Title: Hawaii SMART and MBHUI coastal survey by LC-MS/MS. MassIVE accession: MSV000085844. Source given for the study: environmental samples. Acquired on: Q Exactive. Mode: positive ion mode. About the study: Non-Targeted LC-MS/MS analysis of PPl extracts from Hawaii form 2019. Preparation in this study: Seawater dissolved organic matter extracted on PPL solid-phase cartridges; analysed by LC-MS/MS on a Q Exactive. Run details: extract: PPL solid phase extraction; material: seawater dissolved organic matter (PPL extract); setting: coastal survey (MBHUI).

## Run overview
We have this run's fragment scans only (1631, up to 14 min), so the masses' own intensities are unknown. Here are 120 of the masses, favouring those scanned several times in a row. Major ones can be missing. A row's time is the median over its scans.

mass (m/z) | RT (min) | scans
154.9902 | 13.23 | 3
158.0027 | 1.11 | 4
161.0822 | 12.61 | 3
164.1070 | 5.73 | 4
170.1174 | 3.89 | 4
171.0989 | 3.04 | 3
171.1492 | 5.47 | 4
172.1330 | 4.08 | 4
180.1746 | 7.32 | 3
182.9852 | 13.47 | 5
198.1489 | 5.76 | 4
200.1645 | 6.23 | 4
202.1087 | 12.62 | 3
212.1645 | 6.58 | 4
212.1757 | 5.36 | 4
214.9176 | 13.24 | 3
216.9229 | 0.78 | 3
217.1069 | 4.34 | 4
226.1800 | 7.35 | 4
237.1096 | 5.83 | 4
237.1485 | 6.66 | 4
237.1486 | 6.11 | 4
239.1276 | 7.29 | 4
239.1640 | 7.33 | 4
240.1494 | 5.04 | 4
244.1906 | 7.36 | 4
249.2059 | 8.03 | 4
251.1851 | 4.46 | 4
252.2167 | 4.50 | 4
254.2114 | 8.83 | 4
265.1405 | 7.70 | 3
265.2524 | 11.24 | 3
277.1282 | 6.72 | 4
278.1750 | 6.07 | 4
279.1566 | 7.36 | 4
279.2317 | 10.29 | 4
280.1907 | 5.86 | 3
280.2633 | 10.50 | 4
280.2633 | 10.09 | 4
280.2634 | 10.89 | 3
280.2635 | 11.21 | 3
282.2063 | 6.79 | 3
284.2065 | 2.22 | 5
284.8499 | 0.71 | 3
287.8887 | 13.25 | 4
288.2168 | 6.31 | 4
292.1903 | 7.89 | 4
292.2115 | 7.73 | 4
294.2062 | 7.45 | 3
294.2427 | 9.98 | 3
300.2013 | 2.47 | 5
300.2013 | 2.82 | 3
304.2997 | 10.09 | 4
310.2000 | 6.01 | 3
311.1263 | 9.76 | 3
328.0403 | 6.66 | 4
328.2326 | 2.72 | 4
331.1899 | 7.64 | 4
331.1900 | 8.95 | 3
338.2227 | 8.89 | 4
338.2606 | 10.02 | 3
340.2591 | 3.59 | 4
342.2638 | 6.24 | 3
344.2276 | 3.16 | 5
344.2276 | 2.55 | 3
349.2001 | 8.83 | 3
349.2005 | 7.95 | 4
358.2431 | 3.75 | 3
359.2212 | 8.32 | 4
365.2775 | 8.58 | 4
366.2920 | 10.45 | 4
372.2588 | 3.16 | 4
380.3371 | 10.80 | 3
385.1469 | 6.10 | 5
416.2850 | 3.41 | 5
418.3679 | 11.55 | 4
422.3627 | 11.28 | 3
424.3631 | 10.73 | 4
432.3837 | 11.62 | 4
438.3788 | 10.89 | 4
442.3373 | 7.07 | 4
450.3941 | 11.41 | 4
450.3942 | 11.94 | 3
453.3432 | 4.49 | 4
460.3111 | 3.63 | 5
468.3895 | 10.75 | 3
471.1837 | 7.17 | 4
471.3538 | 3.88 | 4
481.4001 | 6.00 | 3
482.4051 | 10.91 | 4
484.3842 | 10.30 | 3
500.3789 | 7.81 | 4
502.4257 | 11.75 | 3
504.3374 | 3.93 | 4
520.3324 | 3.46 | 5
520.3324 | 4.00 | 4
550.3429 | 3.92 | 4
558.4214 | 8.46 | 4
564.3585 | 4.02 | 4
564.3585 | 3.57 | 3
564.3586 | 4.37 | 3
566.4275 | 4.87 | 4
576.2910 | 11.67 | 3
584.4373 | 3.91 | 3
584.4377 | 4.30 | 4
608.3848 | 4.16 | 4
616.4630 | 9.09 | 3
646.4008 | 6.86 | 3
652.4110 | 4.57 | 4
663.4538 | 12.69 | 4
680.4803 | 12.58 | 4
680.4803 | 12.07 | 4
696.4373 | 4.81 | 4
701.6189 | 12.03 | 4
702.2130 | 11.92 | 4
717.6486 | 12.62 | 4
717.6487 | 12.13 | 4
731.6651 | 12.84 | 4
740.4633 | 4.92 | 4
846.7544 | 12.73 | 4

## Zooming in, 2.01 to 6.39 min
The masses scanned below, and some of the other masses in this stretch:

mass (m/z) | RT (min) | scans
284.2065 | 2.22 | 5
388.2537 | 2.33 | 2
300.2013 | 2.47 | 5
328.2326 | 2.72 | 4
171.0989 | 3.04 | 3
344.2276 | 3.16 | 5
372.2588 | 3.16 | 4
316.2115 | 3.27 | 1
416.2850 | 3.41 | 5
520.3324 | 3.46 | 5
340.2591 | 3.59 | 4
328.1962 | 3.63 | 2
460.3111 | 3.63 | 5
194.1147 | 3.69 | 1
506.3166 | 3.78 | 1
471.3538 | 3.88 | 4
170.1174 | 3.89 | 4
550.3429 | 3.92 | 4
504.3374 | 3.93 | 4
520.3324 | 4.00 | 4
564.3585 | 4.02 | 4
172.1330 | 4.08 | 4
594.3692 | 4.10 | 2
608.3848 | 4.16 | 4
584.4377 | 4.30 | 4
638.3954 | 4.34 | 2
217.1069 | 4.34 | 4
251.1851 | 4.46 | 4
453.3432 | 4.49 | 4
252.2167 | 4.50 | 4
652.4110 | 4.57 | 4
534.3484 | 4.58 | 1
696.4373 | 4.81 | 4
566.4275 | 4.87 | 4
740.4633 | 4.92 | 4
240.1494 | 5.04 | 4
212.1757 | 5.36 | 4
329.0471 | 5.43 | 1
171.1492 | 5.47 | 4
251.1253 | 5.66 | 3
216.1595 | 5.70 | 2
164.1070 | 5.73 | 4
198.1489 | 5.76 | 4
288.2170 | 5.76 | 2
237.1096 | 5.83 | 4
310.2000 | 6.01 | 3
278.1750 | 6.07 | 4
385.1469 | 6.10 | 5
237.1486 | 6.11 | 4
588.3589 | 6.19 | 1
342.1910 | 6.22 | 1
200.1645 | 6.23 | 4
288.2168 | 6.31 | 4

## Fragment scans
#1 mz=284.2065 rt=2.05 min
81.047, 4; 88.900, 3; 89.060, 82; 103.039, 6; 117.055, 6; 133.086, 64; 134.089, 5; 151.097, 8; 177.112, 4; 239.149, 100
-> Losses from the precursor: C2H7N to 239.149. Assigned product ions: 239.149 C10H23O6+, 151.097 C6H15O4+, 133.086 C6H13O3+, 89.060 C4H9O2+. [M+NH4]+ of C12H26O6; best candidate, uncertain: 3,6,9,12,15-Pentaoxaheptadecan-1-ol, CCOCCOCCOCCOCCOCCO. Class: Organooxygen compounds.
Possible structures for C12H26O6 [M+NH4]+ (probability):
  3,6,9,12,15-Pentaoxaheptadecan-1-ol, CCOCCOCCOCCOCCOCCO (0.54)
  other (0.46)

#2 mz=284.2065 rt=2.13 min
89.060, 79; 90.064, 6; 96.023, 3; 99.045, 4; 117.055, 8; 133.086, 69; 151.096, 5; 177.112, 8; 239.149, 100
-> Losses from the precursor: C2H7N to 239.149. Assigned ions: 239.149 C10H23O6+, 89.060 C4H9O2+. [M+NH4]+ of C12H26O6; best candidate, uncertain: 3,6,9,12,15-Pentaoxaheptadecan-1-ol, CCOCCOCCOCCOCCOCCO. Class: Organooxygen compounds.
Possible structures for C12H26O6 [M+NH4]+ (probability):
  3,6,9,12,15-Pentaoxaheptadecan-1-ol, CCOCCOCCOCCOCCOCCO (0.54)
  other (0.46)

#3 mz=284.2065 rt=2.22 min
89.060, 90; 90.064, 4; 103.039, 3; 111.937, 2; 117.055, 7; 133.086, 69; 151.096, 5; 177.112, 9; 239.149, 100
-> Losses from the precursor: C2H7N to 239.149. Assigned product ions: 239.149 C10H23O6+, 133.086 C6H13O3+, 89.060 C4H9O2+. [M+NH4]+ of C12H26O6; best candidate, uncertain: 3,6,9,12,15-Pentaoxaheptadecan-1-ol, CCOCCOCCOCCOCCOCCO.
Possible structures for C12H26O6 [M+NH4]+ (probability):
  3,6,9,12,15-Pentaoxaheptadecan-1-ol, CCOCCOCCOCCOCCOCCO (0.55)
  other (0.45)

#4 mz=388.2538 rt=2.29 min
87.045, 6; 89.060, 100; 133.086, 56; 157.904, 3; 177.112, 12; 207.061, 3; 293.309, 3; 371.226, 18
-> Fragments: 133.086 C6H13O3+, 89.060 C4H9O2+. Likely Octaethylene glycol, OCCOCCOCCOCCOCCOCCOCCOCCO (C16H34O9, [M+NH4]+). Class: Organooxygen compounds.
Possible structures for C16H34O9 [M+NH4]+ (probability):
  Octaethylene glycol, OCCOCCOCCOCCOCCOCCOCCOCCO (0.90)
  other (0.10)

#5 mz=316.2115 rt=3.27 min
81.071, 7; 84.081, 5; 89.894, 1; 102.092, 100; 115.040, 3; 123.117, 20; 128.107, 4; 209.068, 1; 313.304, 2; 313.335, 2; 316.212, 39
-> Assigned ions: 123.117 C9H15+, 102.092 C5H12NO+, 81.071 C6H9+. Ion C16H30NO5+, likely [M+H]+ of C16H29NO5; structure open.
Possible structures for C16H29NO5 [M+H]+ (probability):
  COC(=O)CCC(=O)OCCN1C(C)(C)CC(O)CC1(C)C (0.11)
  CC1(C)CC(OC(=O)CCCC(=O)O)CC(C)(C)N1CCO (in silico) (0.03)
  COC(=O)CCC(=O)OC1CC(C)(C)N(CCO)C(C)(C)C1 (in silico) (0.03)
  other (0.83)

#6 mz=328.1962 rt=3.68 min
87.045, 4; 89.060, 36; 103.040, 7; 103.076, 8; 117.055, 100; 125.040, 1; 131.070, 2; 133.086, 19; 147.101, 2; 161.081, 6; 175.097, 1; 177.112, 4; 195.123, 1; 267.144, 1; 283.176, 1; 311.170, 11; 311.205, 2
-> Peaks explained: 311.170 C13H27O8+, 133.086 C6H13O3+, 117.055 C5H9O3+, 103.076 C5H11O2+, 103.040 C4H7O3+, 89.060 C4H9O2+. Ion C13H30NO8+, likely [M+NH4]+ of C13H26O8; structure open.
Possible structures for C13H26O8 [M+NH4]+ (probability):
  O=COCCOCCOCCOCCOCCOCCO (0.45)
  COC(=O)COCCOCCOCCOCCOCCO (0.11)
  other (0.44)

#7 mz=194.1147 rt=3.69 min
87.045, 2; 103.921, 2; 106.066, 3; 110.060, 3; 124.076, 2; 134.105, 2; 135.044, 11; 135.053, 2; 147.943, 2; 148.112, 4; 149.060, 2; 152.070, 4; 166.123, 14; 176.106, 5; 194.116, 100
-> Tentative composition C9H17NNaO2+. Another ion of the same compound would help confirm this.

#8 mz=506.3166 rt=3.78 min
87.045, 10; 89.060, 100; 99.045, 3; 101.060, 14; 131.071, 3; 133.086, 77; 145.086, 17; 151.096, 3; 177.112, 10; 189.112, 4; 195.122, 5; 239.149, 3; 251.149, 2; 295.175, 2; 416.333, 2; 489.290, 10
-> Fragment formulas: 177.112 C8H17O4+, 145.086 C7H13O3+, 133.086 C6H13O3+, 101.060 C5H9O2+, 89.060 C4H9O2+, 87.045 C4H7O2+. Ion C21H48NO12+, likely [M+NH4]+ of C21H44O12; structure open.
Possible structures for C21H44O12 [M+NH4]+ (probability):
  OCCOCCOCCOCCOCCOCC(O)COCCOCCOCCOCCO (in silico) (0.06)
  OCCOCCOCCOCCOCCOCCOCC(O)COCCOCCOCCO (in silico) (0.06)
  other (0.88)

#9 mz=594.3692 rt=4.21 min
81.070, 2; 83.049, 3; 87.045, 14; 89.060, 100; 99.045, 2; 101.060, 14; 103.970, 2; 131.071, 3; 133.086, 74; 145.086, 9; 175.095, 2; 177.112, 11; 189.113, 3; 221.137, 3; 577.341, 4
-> Assigned ions: 133.086 C6H13O3+, 101.060 C5H9O2+, 89.060 C4H9O2+, 87.045 C4H7O2+. Ion C25H56NO14+, likely [M+NH4]+ of C25H52O14; structure open.
Possible structures for C25H52O14 [M+NH4]+ (probability):
  OCCOCCOCCOCCOCCOCCOCC(O)COCCOCCOCCOCCOCCO (in silico) (0.07)
  OCCOCCOCCOCCOCCOCCOCCOCCOCCOCCOCCOCC(O)CO (in silico) (0.05)
  COC(O)COCCOCCOCCOCCOCCOCCOCCOCCOCCOCCOCCO (0.04)
  OCCOCCOCCOCCOCCOCCOCCOCC(O)COCCOCCOCCOCCO (in silico) (0.03)
  other (0.81)

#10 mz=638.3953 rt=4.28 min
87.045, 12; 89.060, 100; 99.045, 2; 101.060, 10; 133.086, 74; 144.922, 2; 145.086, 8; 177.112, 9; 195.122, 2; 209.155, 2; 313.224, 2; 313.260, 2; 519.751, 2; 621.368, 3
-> Assigned product ions: 177.112 C8H17O4+, 145.086 C7H13O3+, 133.086 C6H13O3+, 101.060 C5H9O2+, 89.060 C4H9O2+, 87.045 C4H7O2+. Ion C27H60NO15+, likely [M+NH4]+ of C27H56O15; structure open. Class: Glycerolipids.
Possible structures for C27H56O15 [M+NH4]+ (probability):
  OCCOCCOCCOCCOCCOCCOCCOCCOCCOCCOCCOCOCCOCCO (0.11)
  OCCOCCOCCOCCOCCOCCOCC(O)COCCOCCOCCOCCOCCOCCO (in silico) (0.10)
  other (0.79)

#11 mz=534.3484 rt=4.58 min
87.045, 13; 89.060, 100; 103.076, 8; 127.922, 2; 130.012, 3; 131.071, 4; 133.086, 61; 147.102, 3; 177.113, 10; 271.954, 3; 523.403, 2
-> Fragments: 133.086 C6H13O3+, 89.060 C4H9O2+, 87.045 C4H7O2+. Ion C23H52NO12+, likely [M+NH4]+ of C23H48O12; structure open. Class: Organooxygen compounds.

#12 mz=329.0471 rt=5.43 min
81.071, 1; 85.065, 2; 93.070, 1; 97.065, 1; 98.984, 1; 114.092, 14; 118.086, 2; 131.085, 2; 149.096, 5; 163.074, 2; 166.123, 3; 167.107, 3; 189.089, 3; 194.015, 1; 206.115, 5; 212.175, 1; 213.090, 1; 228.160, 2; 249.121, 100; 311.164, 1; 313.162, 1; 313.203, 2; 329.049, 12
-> Fragments with one fitting formula: 114.092 C6H12NO+.

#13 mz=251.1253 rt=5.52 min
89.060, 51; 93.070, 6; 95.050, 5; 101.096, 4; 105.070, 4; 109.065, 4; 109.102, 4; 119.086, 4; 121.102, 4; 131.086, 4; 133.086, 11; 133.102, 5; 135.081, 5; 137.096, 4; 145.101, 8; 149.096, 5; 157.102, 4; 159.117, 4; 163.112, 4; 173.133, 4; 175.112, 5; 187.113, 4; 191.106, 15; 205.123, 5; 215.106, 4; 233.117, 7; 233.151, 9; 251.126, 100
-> Fragments: 191.106 C10H16NaO2+, 145.101 C11H13+, 133.086 C6H13O3+, 89.060 C4H9O2+. Ion C12H20NaO4+, likely [M+Na]+ of C12H20O4; structure open.

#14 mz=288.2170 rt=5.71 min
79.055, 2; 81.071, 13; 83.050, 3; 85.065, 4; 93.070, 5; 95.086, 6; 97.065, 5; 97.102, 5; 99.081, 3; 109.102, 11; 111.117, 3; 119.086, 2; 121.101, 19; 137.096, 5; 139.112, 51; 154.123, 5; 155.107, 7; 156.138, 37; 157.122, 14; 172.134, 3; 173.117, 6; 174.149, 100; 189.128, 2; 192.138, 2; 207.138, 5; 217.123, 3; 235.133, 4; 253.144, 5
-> Fragments: 174.149 C9H20NO2+, 156.138 C9H18NO+, 139.112 C9H15O+. Composition C15H30NO4+; not identified further.

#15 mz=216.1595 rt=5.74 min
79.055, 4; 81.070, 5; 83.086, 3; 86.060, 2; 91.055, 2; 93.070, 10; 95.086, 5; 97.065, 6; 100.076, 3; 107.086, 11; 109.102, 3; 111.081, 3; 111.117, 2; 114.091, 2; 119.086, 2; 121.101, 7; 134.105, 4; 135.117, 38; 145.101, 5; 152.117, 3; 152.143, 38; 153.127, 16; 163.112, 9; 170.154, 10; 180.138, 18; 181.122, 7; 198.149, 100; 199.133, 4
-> Peaks explained: 198.149 C11H20NO2+, 180.138 C11H18NO+, 152.143 C10H18N+, 135.117 C10H15+. Ion C11H22NO3+, likely [M+H]+ of C11H21NO3; structure open.
Possible structures for C11H21NO3 [M+H]+ (probability):
  11-amino-11-oxoundecanoic acid, NC(=O)CCCCCCCCCC(=O)O (in silico) (0.19)
  11-amino-2-oxoundecanoic acid, NCCCCCCCCCC(=O)C(=O)O (0.03)
  other (0.78)

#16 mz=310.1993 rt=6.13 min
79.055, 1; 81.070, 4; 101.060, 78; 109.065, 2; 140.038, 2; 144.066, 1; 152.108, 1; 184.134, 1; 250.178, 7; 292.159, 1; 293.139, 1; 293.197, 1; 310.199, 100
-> Tentative composition C15H29NNaO4+. Another ion of the same compound would help confirm this.

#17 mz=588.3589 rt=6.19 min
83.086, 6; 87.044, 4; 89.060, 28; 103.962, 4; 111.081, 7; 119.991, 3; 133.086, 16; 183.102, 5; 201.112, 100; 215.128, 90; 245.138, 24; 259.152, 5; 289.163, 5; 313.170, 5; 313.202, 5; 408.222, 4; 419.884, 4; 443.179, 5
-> Fragments: 215.128 C11H19O4+, 201.112 C10H17O4+, 89.060 C4H9O2+. Ion C26H54NO13+, likely [M+NH4]+ of C26H50O13; structure open.

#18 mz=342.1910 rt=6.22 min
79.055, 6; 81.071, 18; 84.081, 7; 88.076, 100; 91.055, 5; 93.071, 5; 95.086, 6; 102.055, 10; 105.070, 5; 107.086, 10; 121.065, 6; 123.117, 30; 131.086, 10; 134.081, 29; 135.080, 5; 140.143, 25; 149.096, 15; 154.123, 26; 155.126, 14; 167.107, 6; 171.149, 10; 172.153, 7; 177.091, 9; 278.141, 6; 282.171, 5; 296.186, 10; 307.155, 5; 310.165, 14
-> Assigned product ions: 154.123 C9H16NO+, 140.143 C9H18N+, 134.081 C5H12NO3+, 123.117 C9H15+, 88.076 C4H10NO+, 81.071 C6H9+. Composition C17H28NO6+; not identified further.

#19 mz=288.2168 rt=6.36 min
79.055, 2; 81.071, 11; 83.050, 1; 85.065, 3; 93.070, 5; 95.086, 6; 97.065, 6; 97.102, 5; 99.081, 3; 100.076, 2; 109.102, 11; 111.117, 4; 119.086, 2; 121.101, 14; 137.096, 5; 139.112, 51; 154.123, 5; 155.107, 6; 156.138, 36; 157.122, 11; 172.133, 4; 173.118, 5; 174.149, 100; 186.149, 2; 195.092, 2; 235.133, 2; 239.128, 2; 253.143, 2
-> Assigned product ions: 174.149 C9H20NO2+, 139.112 C9H15O+. Composition C15H30NO4+; not identified further.

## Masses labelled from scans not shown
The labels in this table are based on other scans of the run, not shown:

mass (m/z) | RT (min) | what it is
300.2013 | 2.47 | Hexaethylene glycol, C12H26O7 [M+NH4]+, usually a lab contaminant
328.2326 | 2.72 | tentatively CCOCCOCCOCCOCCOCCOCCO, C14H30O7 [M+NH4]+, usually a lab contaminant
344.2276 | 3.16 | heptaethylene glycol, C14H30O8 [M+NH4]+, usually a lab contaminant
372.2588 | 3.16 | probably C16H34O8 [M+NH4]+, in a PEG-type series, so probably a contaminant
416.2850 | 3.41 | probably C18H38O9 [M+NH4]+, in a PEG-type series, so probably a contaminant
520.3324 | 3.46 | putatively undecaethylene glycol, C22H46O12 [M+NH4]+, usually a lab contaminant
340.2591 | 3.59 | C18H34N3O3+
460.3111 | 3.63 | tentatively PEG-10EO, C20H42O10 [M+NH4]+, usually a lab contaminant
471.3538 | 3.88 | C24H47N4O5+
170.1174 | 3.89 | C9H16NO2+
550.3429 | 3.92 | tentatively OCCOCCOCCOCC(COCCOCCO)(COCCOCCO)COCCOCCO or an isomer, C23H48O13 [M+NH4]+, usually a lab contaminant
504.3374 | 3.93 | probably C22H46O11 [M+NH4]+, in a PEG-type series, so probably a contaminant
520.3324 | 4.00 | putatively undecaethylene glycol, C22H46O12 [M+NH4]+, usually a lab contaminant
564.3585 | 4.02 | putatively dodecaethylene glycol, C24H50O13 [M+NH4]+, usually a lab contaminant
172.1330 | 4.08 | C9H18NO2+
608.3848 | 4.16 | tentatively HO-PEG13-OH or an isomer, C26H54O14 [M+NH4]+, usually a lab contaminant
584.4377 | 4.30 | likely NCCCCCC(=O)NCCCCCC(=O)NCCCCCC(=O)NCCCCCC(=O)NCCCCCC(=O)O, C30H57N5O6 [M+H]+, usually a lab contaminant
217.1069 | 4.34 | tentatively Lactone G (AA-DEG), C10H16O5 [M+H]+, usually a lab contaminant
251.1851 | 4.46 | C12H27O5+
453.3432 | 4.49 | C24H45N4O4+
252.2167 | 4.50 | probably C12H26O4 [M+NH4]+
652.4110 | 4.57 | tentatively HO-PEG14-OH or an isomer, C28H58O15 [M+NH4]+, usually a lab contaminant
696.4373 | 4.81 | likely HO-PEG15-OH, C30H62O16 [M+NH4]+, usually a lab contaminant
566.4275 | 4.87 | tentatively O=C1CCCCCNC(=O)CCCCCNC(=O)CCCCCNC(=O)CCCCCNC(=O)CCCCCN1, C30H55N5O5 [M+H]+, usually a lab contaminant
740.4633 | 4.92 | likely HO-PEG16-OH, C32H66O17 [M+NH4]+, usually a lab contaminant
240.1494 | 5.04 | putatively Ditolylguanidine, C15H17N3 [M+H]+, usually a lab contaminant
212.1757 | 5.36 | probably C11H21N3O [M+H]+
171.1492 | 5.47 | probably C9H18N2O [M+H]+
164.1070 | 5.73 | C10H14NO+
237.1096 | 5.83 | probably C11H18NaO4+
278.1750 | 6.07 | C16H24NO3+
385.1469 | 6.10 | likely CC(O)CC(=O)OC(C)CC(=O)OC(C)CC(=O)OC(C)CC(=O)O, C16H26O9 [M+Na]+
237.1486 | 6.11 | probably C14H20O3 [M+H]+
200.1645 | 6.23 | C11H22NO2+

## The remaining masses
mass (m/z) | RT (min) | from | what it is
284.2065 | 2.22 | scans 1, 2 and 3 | tentatively 3,6,9,12,15-Pentaoxaheptadecan-1-ol, C12H26O6 [M+NH4]+, usually a lab contaminant
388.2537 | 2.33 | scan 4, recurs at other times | likely Octaethylene glycol, C16H34O9 [M+NH4]+, usually a lab contaminant (perhaps background, or a peak's tail)
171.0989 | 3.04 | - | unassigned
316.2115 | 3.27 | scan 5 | probably C16H29NO5 [M+H]+
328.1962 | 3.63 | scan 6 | probably C13H26O8 [M+NH4]+
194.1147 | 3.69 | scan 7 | tentatively C9H17NNaO2+
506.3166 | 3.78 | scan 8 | probably C21H44O12 [M+NH4]+, in a PEG-type series, so probably a contaminant
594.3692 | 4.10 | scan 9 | probably C25H52O14 [M+NH4]+, in a PEG-type series, so probably a contaminant
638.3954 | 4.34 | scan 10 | probably C27H56O15 [M+NH4]+, in a PEG-type series, so probably a contaminant
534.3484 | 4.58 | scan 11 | probably C23H48O12 [M+NH4]+, in a PEG-type series, so probably a contaminant
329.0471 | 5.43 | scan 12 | unassigned
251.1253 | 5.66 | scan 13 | probably C12H20O4 [M+Na]+
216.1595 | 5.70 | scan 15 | probably C11H21NO3 [M+H]+
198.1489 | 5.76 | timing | probably [M+H-H2O]+ of the molecule that gives 216.1595 (C11H21NO3)
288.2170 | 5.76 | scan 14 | C15H30NO4+
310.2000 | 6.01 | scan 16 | tentatively C15H29NNaO4+
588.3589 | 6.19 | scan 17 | probably C26H50O13 [M+NH4]+
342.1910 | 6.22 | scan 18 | C17H28NO6+
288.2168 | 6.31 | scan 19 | C15H30NO4+

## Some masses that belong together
- At 5.70 min, 2 masses probably come from one molecule, C11H21NO3: 216.1595 [M+H]+ and 198.1489 [M+H-H2O]+.